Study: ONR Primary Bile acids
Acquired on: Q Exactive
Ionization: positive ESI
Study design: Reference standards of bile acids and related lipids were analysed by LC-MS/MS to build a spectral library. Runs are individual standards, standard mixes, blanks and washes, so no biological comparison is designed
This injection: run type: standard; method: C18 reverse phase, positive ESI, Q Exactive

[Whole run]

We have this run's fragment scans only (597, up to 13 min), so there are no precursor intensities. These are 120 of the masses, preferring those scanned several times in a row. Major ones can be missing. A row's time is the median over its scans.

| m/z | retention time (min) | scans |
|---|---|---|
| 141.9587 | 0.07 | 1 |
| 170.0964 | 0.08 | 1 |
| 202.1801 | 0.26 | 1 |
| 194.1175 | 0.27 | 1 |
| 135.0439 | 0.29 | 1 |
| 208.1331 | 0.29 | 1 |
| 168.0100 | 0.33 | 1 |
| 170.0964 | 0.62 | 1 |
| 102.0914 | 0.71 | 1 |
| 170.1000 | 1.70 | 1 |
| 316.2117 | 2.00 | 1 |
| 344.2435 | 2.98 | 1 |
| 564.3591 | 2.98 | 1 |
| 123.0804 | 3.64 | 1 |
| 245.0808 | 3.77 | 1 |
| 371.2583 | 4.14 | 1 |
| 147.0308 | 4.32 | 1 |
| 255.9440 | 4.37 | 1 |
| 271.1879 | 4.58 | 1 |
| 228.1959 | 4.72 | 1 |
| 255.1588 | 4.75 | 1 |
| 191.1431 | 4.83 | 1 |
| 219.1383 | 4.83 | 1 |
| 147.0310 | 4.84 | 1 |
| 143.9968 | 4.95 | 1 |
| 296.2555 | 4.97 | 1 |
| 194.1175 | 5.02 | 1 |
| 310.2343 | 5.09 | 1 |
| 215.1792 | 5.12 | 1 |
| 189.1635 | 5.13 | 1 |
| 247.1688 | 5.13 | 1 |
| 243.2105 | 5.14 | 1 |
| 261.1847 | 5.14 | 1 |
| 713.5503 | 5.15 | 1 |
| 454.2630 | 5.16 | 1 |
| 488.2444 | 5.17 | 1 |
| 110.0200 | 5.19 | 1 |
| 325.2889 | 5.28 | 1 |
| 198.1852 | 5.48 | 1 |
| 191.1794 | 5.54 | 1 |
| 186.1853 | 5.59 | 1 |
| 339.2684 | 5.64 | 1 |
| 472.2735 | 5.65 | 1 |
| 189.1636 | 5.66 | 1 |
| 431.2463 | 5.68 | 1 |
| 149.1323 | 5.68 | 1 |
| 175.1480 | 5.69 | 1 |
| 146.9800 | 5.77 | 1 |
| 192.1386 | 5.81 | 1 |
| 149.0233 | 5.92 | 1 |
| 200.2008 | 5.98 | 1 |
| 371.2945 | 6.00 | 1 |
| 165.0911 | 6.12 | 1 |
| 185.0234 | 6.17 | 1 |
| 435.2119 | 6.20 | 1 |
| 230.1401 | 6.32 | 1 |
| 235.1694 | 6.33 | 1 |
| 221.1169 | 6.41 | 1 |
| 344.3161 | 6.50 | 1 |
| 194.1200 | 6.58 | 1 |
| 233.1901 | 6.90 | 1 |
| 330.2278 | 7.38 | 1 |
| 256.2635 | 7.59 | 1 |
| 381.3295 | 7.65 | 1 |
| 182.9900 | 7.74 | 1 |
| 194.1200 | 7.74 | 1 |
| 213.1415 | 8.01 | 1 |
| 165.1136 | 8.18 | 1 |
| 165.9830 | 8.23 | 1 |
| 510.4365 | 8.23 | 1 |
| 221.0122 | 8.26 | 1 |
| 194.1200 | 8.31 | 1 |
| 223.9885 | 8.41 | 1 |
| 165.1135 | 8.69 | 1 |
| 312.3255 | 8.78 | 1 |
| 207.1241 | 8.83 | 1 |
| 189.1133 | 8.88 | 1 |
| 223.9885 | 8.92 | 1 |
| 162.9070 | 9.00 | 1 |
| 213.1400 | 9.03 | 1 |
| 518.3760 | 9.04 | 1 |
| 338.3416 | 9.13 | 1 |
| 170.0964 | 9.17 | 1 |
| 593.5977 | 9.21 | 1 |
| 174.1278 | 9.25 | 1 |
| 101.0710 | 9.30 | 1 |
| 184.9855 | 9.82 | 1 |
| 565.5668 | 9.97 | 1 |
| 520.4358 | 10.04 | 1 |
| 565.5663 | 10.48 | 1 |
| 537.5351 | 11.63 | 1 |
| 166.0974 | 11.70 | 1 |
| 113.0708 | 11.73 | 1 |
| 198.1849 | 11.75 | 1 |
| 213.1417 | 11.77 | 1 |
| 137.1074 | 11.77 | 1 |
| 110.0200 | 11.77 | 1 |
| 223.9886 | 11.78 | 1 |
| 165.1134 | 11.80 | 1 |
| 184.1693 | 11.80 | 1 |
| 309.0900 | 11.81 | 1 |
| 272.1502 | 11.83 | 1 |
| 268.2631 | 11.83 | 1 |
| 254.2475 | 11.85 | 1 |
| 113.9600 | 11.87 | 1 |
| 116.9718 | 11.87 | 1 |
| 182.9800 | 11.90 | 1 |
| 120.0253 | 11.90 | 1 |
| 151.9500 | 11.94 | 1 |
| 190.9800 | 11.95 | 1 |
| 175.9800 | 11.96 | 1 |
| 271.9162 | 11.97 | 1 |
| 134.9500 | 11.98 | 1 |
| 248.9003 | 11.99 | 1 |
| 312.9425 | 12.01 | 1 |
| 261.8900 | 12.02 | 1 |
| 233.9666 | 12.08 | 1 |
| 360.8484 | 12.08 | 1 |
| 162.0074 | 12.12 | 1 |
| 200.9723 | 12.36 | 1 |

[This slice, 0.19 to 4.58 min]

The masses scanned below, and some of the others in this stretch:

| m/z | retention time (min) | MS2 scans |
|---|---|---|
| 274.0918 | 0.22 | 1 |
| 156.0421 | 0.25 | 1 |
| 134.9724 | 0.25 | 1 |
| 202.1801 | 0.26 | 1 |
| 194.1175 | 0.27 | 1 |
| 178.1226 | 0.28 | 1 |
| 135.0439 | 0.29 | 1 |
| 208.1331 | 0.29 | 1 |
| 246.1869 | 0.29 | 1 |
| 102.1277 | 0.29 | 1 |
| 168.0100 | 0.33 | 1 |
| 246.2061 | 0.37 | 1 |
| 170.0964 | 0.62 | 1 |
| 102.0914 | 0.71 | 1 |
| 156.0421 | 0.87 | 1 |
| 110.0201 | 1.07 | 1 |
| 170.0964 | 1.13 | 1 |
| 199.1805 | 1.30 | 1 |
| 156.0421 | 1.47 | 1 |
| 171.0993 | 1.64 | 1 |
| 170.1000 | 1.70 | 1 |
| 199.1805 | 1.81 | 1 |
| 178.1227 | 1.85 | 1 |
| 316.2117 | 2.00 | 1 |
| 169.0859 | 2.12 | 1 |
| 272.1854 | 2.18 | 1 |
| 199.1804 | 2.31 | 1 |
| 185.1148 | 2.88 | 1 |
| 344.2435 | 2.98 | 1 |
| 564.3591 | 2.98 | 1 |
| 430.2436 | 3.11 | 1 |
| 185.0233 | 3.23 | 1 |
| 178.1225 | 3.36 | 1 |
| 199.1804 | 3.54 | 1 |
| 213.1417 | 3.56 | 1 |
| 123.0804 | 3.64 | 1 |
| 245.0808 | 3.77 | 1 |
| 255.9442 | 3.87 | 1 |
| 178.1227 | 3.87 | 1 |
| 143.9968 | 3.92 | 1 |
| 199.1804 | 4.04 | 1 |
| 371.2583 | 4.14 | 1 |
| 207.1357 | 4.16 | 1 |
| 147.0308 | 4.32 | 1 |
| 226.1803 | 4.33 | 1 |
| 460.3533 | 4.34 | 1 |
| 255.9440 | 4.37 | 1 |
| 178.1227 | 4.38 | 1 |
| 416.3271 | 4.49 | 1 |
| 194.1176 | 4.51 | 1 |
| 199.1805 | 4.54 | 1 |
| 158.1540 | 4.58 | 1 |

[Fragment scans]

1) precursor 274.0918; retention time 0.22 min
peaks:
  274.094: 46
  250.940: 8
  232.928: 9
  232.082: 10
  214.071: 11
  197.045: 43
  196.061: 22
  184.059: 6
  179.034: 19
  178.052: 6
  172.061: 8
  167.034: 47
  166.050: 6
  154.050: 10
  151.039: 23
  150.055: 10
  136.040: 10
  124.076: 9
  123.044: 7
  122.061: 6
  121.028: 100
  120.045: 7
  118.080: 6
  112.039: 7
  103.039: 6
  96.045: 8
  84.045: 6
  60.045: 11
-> Ion C11H16NO7+, likely [M+H-2H2O]+ of C11H19NO9; structure open. Class: Organooxygen compounds.
Annotated peaks:
274.094 C11H16NO7+ (precursor)
232.082 C9H14NO6+ (loss of C2H2O)
214.071 C9H12NO5+ (loss of C2H4O2)
197.045 C9H9O5+ (loss of C2H7NO2)
196.061 C9H10NO4+ (loss of C2H6O3)
179.034 C9H7O4+
172.061 C7H10NO4+ (loss of C4H6O3)
167.034 C8H7O4+ (loss of C3H9NO3)
166.050 C8H8NO3+ (loss of C3H8O4)
154.050 C7H8NO3+ (loss of C4H8O4)
151.039 C8H7O3+ (loss of C3H9NO4)
150.055 C8H8NO2+ (loss of C3H8O5)
136.040 C7H6NO2+ (loss of C4H10O5)
124.076 C7H10NO+ (loss of C4H6O6)
123.044 C7H7O2+ (loss of C4H9NO5)
122.061 C7H8NO+ (loss of C4H8O6)
121.028 C7H5O2+ (loss of C4H11NO5)
120.045 C7H6NO+ (loss of C4H10O6)
112.039 C5H6NO2+ (loss of C6H10O5)
103.039 C4H7O3+ (loss of C7H9NO4)
96.045 C5H6NO+ (loss of C6H10O6)
84.045 C4H6NO+ (loss of C7H10O6)
60.045 C2H6NO+

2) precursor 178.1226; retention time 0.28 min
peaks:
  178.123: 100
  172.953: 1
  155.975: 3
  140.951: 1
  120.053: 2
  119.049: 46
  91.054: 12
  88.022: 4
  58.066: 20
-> Composition C11H16NO+; not identified further. Class: Benzene and substituted derivatives.
Annotated peaks:
178.123 C11H16NO+ (precursor)
119.049 C8H7O+ (loss of C3H9N)
91.054 C7H7+ (loss of C4H9NO)
58.066 C3H8N+ (loss of C8H8O)
Structure candidates for C11H16NO [M]+, most likely first:
(3-formylphenyl)methyl-trimethylazanium, C[N+](C)(C)Cc1cccc(C=O)c1 (0.34)
(2-formylphenyl)methyl-trimethylazanium, C[N+](C)(C)Cc1ccccc1C=O (0.27)
trimethyl(phenacyl)azanium, C[N+](C)(C)CC(=O)c1ccccc1 (0.16)
(4-formylphenyl)methyl-trimethylazanium, C[N+](C)(C)Cc1ccc(C=O)cc1 (0.04)
not listed (0.19)

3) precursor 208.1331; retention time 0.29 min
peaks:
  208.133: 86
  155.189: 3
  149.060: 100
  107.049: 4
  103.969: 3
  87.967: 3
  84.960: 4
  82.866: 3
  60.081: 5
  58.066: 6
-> Composition C12H18NO2+; not identified further.
Annotated peaks:
208.133 C12H18NO2+ (precursor)
149.060 C9H9O2+ (loss of C3H9N)
107.049 C7H7O+ (loss of C5H11NO)
60.081 C3H10N+ (loss of C9H8O2)
58.066 C3H8N+ (loss of C9H10O2)

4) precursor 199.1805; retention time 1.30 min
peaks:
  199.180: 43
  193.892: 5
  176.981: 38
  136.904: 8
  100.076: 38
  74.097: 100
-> Ion C11H23N2O+, likely [M+H]+ of C11H22N2O; structure open. Class: Organic carbonic acids and derivatives.
Annotated peaks:
199.180 C11H23N2O+ (precursor)
100.076 C5H10NO+ (loss of C6H13N)
74.097 C4H12N+ (loss of C7H11NO)
Structure candidates for C11H22N2O [M+H]+, most likely first:
3-cyclohexyl-1,1-diethylurea, CCN(CC)C(=O)NC1CCCCC1 (0.21)
not listed (0.79)

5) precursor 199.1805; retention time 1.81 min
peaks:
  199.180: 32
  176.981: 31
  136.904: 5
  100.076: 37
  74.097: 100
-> Ion C11H23N2O+, likely [M+H]+ of C11H22N2O; structure open. Class: Organic carbonic acids and derivatives.
Annotated peaks:
199.180 C11H23N2O+ (precursor)
100.076 C5H10NO+ (loss of C6H13N)
74.097 C4H12N+ (loss of C7H11NO)
Structure candidates for C11H22N2O [M+H]+, most likely first:
3-cyclohexyl-1,1-diethylurea, CCN(CC)C(=O)NC1CCCCC1 (0.21)
not listed (0.79)

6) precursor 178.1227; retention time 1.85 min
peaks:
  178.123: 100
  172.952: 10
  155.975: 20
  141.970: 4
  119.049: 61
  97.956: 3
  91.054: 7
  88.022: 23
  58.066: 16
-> Composition C11H16NO+; not identified further.
Annotated peaks:
178.123 C11H16NO+ (precursor)
119.049 C8H7O+ (loss of C3H9N)
91.054 C7H7+ (loss of C4H9NO)
58.066 C3H8N+ (loss of C8H8O)
Structure candidates for C11H16NO [M]+, most likely first:
trimethyl(phenacyl)azanium, C[N+](C)(C)CC(=O)c1ccccc1 (0.23)
(3-formylphenyl)methyl-trimethylazanium, C[N+](C)(C)Cc1cccc(C=O)c1 (0.18)
(2-formylphenyl)methyl-trimethylazanium, C[N+](C)(C)Cc1ccccc1C=O (0.17)
(4-formylphenyl)methyl-trimethylazanium, C[N+](C)(C)Cc1ccc(C=O)cc1 (0.04)
not listed (0.38)

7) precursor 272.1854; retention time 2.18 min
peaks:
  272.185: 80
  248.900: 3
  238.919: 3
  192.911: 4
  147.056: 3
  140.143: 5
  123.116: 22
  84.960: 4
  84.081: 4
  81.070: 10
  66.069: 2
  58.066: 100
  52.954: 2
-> Ion C14H26NO4+, likely [M+H]+ of C14H25NO4; structure open. Class: Fatty Acyls.
Annotated peaks:
272.185 C14H26NO4+ (precursor)
140.143 C9H18N+ (loss of C5H8O4)
123.116 C9H15+ (loss of C5H11NO4)
84.081 C5H10N+ (loss of C9H16O4)
81.070 C6H9+ (loss of C8H17NO4)
58.066 C3H8N+
Structure candidates for C14H25NO4 [M+H]+, most likely first:
COC(=O)CCC(=O)OC1CC(C)(C)NC(C)(C)C1 (0.25)
CC1(C)CC(OC(=O)CCCC(=O)O)CC(C)(C)N1 (0.23)
CC(CC(=O)OC1CC(C)(C)NC(C)(C)C1)C(=O)O (0.04)
not listed (0.48)

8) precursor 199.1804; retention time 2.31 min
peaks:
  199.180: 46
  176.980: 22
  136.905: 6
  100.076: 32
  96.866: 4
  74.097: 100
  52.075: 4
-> Ion C11H23N2O+, likely [M+H]+ of C11H22N2O; structure open. Class: Organic carbonic acids and derivatives.
Annotated peaks:
199.180 C11H23N2O+ (precursor)
100.076 C5H10NO+ (loss of C6H13N)
74.097 C4H12N+ (loss of C7H11NO)
Structure candidates for C11H22N2O [M+H]+, most likely first:
3-cyclohexyl-1,1-diethylurea, CCN(CC)C(=O)NC1CCCCC1 (0.21)
not listed (0.79)

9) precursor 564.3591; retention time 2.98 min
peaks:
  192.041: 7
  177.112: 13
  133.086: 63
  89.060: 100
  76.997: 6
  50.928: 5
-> C24H50O13, seen as [M+NH4]+; assigned to dodecaethylene glycol, OCCOCCOCCOCCOCCOCCOCCOCCOCCOCCOCCOCCO. Class: Organooxygen compounds.
Annotated peaks:
177.112 C8H17O4+ (piece *CCOCCOCCOCCO)
133.086 C6H13O3+ (piece *CCOCCOCCO)
89.060 C4H9O2+ (piece *CCOCCO)
Structure candidates for C24H50O13 [M+NH4]+, most likely first:
dodecaethylene glycol, OCCOCCOCCOCCOCCOCCOCCOCCOCCOCCOCCOCCO (0.95)
not listed (0.05)

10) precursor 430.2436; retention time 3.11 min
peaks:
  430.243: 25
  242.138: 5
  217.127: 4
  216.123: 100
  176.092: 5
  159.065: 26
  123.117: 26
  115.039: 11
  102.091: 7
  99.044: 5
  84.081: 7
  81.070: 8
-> Composition C21H36NO8+; not identified further. Class: Carboxylic acids and derivatives.
Annotated peaks:
430.243 C21H36NO8+ (precursor)
242.138 C12H20NO4+ (loss of C9H16O4)
216.123 C10H18NO4+
176.092 C7H14NO4+
159.065 C7H11O4+
123.117 C9H15+
115.039 C5H7O3+
102.091 C5H12NO+
99.044 C5H7O2+
84.081 C5H10N+
81.070 C6H9+

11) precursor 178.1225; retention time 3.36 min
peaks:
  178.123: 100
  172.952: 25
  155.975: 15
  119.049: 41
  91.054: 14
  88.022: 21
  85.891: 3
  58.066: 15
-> Composition C11H16NO+; not identified further.
Annotated peaks:
178.123 C11H16NO+ (precursor)
119.049 C8H7O+ (loss of C3H9N)
91.054 C7H7+ (loss of C4H9NO)
58.066 C3H8N+ (loss of C8H8O)
Structure candidates for C11H16NO [M]+, most likely first:
trimethyl(phenacyl)azanium, C[N+](C)(C)CC(=O)c1ccccc1 (0.23)
(3-formylphenyl)methyl-trimethylazanium, C[N+](C)(C)Cc1cccc(C=O)c1 (0.18)
(2-formylphenyl)methyl-trimethylazanium, C[N+](C)(C)Cc1ccccc1C=O (0.17)
(4-formylphenyl)methyl-trimethylazanium, C[N+](C)(C)Cc1ccc(C=O)cc1 (0.04)
not listed (0.38)

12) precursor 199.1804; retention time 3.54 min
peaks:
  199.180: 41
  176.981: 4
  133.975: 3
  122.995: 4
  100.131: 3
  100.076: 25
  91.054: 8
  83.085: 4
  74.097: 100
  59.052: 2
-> Ion C11H23N2O+, likely [M+H]+ of C11H22N2O; structure open. Class: Organic carbonic acids and derivatives.
Annotated peaks:
199.180 C11H23N2O+ (precursor)
100.076 C5H10NO+ (loss of C6H13N)
91.054 C7H7+
83.085 C6H11+ (loss of C5H12N2O)
74.097 C4H12N+ (loss of C7H11NO)
Structure candidates for C11H22N2O [M+H]+, most likely first:
3-cyclohexyl-1,1-diethylurea, CCN(CC)C(=O)NC1CCCCC1 (0.21)
not listed (0.79)

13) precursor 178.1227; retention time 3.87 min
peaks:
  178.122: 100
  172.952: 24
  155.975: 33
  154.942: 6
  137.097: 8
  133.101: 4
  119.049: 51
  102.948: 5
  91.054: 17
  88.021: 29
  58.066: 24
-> Composition C11H16NO+; not identified further.
Annotated peaks:
178.122 C11H16NO+ (precursor)
137.097 C9H13O+ (loss of C2H3N)
133.101 C10H13+ (loss of CH3NO)
119.049 C8H7O+ (loss of C3H9N)
91.054 C7H7+ (loss of C4H9NO)
58.066 C3H8N+ (loss of C8H8O)
Structure candidates for C11H16NO [M]+, most likely first:
trimethyl(phenacyl)azanium, C[N+](C)(C)CC(=O)c1ccccc1 (0.23)
(3-formylphenyl)methyl-trimethylazanium, C[N+](C)(C)Cc1cccc(C=O)c1 (0.18)
(2-formylphenyl)methyl-trimethylazanium, C[N+](C)(C)Cc1ccccc1C=O (0.17)
(4-formylphenyl)methyl-trimethylazanium, C[N+](C)(C)Cc1ccc(C=O)cc1 (0.04)
not listed (0.38)

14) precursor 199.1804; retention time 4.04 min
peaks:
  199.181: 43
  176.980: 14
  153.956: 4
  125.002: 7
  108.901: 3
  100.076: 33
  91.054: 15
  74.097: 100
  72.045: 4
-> Ion C11H23N2O+, likely [M+H]+ of C11H22N2O; structure open. Class: Organic carbonic acids and derivatives.
Annotated peaks:
199.181 C11H23N2O+ (precursor)
100.076 C5H10NO+ (loss of C6H13N)
91.054 C7H7+
74.097 C4H12N+ (loss of C7H11NO)
Structure candidates for C11H22N2O [M+H]+, most likely first:
3-cyclohexyl-1,1-diethylurea, CCN(CC)C(=O)NC1CCCCC1 (0.21)
not listed (0.79)

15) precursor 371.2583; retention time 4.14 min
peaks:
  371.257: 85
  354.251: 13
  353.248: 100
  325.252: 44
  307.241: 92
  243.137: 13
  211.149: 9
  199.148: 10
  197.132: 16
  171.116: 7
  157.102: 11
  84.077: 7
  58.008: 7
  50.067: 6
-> [M+H-2H2O]+ of C24H38O5; probably 3-alpha-7-beta-12-keto, CC(CCC(=O)O)C1CCC2C3C(O)CC4CC(O)CCC4(C)C3CC(=O)C12C or a near isomer. Class: Steroids and steroid derivatives.
Annotated peaks:
371.257 C24H35O3+ (precursor)
353.248 C24H33O2+ (loss of H2O)
325.252 C23H33O+ (loss of CH2O2)
307.241 C23H31+ (loss of CH2O2 + H2O)
243.137 C16H19O2+ (loss of C8H16O)
211.149 C16H19+ (loss of C8H16O3)
199.148 C15H19+ (loss of C9H16O3)
197.132 C15H17+ (loss of C9H18O3)
157.102 C12H13+
Structure candidates, most likely first:
3-alpha-7-beta-12-keto, CC(CCC(=O)O)C1CCC2C3C(O)CC4CC(O)CCC4(C)C3CC(=O)C12C as [M+H-2H2O]+ (0.47)
9(11),(5beta)-Cholenic acid-3alpha-ol-12-one, CC(CCC(=O)O)C1CCC2C3CCC4CC(O)CCC4(C)C3=CC(=O)C12C as [M+H-H2O]+ (0.05)
not listed (0.48)

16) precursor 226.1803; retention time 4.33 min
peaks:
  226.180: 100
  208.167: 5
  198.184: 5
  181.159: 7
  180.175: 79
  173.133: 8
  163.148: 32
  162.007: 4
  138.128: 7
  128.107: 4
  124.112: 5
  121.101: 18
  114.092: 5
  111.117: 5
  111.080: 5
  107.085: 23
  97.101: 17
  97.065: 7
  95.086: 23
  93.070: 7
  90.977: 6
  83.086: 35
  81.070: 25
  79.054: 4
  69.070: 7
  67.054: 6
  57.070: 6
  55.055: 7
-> Composition C13H24NO2+; not identified further.
Annotated peaks:
226.180 C13H24NO2+ (precursor)
181.159 C12H21O+ (loss of CH3NO)
180.175 C12H22N+ (loss of CH2O2)
173.133 C13H17+ (loss of 2 H2O + NH3)
163.148 C12H19+ (loss of CH5NO2)
138.128 C9H16N+ (loss of C4H8O2)
128.107 C7H14NO+ (loss of C6H10O)
124.112 C8H14N+ (loss of C5H10O2)
121.101 C9H13+ (loss of C4H11NO2)
114.092 C6H12NO+ (loss of C7H12O)
111.117 C8H15+ (loss of C5H9NO2)
111.080 C7H11O+ (loss of C6H13NO)
107.085 C8H11+ (loss of C5H13NO2)
97.101 C7H13+ (loss of C6H11NO2)
97.065 C6H9O+ (loss of C7H15NO)
95.086 C7H11+ (loss of C6H13NO2)
93.070 C7H9+ (loss of C6H15NO2)
83.086 C6H11+ (loss of C7H13NO2)
81.070 C6H9+ (loss of C7H15NO2)
79.054 C6H7+ (loss of C7H17NO2)
69.070 C5H9+ (loss of C8H15NO2)
67.054 C5H7+ (loss of C8H17NO2)
57.070 C4H9+ (loss of C9H15NO2)
55.055 C4H7+ (loss of C9H17NO2)

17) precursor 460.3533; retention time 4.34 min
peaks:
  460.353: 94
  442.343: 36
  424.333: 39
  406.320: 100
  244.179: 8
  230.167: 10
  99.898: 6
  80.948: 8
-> Ion formula probably C27H46N3O3+.

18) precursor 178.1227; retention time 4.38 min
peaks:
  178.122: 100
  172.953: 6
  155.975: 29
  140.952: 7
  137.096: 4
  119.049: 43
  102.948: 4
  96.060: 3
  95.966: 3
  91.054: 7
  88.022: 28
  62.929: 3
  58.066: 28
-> Composition C11H16NO+; not identified further.
Annotated peaks:
178.122 C11H16NO+ (precursor)
137.096 C9H13O+ (loss of C2H3N)
119.049 C8H7O+ (loss of C3H9N)
91.054 C7H7+ (loss of C4H9NO)
58.066 C3H8N+ (loss of C8H8O)
Structure candidates for C11H16NO [M]+, most likely first:
trimethyl(phenacyl)azanium, C[N+](C)(C)CC(=O)c1ccccc1 (0.23)
(3-formylphenyl)methyl-trimethylazanium, C[N+](C)(C)Cc1cccc(C=O)c1 (0.18)
(2-formylphenyl)methyl-trimethylazanium, C[N+](C)(C)Cc1ccccc1C=O (0.17)
(4-formylphenyl)methyl-trimethylazanium, C[N+](C)(C)Cc1ccc(C=O)cc1 (0.04)
not listed (0.38)

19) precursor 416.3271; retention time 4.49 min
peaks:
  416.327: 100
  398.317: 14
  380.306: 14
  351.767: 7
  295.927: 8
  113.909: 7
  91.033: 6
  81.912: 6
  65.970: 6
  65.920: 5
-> Ion formula probably C25H42N3O2+.

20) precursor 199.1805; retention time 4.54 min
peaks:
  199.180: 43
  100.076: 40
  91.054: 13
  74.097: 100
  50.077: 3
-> Ion C11H23N2O+, likely [M+H]+ of C11H22N2O; structure open. Class: Organic carbonic acids and derivatives.
Annotated peaks:
199.180 C11H23N2O+ (precursor)
100.076 C5H10NO+ (loss of C6H13N)
91.054 C7H7+
74.097 C4H12N+ (loss of C7H11NO)
Structure candidates for C11H22N2O [M+H]+, most likely first:
3-cyclohexyl-1,1-diethylurea, CCN(CC)C(=O)NC1CCCCC1 (0.18)
not listed (0.82)

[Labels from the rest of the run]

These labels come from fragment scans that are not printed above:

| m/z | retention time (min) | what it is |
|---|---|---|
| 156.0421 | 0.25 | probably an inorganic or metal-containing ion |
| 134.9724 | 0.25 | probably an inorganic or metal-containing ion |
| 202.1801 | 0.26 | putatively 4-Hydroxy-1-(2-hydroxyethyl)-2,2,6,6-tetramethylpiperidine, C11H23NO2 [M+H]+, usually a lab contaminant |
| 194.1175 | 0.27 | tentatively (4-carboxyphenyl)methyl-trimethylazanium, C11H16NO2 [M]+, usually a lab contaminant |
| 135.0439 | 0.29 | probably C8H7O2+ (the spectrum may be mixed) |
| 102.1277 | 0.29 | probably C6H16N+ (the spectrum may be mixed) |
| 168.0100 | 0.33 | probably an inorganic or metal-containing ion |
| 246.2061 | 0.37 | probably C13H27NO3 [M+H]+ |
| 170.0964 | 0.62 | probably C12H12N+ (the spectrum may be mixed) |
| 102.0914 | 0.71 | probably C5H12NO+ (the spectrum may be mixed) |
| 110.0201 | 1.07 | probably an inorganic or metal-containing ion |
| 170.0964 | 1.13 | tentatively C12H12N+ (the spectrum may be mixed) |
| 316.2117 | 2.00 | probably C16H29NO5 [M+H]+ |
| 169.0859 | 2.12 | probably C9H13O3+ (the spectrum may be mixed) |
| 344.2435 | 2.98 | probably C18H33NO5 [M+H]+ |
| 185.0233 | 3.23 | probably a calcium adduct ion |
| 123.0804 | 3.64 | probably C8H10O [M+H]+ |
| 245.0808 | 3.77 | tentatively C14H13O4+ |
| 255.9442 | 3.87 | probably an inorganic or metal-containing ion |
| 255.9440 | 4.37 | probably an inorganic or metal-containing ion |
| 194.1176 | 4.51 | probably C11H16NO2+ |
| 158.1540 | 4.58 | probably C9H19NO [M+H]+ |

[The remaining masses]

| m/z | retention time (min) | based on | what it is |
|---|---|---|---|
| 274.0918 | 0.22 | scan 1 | probably C11H19NO9 [M+H-2H2O]+ |
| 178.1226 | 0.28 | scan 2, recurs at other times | C11H16NO+ (perhaps background, or a peak's tail) |
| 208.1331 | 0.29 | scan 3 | C12H18NO2+ |
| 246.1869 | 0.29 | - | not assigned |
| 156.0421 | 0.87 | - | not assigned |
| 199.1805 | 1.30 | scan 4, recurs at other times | probably C11H22N2O [M+H]+ (perhaps background, or a peak's tail) |
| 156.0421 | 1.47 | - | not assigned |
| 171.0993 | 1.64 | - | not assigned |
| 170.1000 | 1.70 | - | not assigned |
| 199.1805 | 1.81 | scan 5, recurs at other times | probably C11H22N2O [M+H]+ (perhaps background, or a peak's tail) |
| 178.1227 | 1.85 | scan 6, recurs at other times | C11H16NO+ (perhaps background, or a peak's tail) |
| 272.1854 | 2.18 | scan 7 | probably C14H25NO4 [M+H]+ |
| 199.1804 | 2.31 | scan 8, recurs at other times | probably C11H22N2O [M+H]+ (perhaps background, or a peak's tail) |
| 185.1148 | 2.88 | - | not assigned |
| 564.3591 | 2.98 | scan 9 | dodecaethylene glycol, C24H50O13 [M+NH4]+, usually a lab contaminant |
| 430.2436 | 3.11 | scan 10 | C21H36NO8+ |
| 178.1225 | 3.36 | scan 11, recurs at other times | C11H16NO+ (perhaps background, or a peak's tail) |
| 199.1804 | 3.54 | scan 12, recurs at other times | probably C11H22N2O [M+H]+ (perhaps background, or a peak's tail) |
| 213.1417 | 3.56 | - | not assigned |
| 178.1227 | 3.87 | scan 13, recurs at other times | C11H16NO+ (perhaps background, or a peak's tail) |
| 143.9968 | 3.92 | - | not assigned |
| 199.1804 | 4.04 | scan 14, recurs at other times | probably C11H22N2O [M+H]+ (perhaps background, or a peak's tail) |
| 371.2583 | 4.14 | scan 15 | likely 3-alpha-7-beta-12-keto or an isomer, C24H38O5 [M+H-2H2O]+ |
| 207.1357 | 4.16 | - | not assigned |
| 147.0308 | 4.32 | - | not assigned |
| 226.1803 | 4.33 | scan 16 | C13H24NO2+ |
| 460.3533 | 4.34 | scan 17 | tentatively C27H46N3O3+ |
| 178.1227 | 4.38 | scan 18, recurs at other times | C11H16NO+ (perhaps background, or a peak's tail) |
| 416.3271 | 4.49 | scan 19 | tentatively C25H42N3O2+ |
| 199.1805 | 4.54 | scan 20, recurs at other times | probably C11H22N2O [M+H]+ (perhaps background, or a peak's tail) |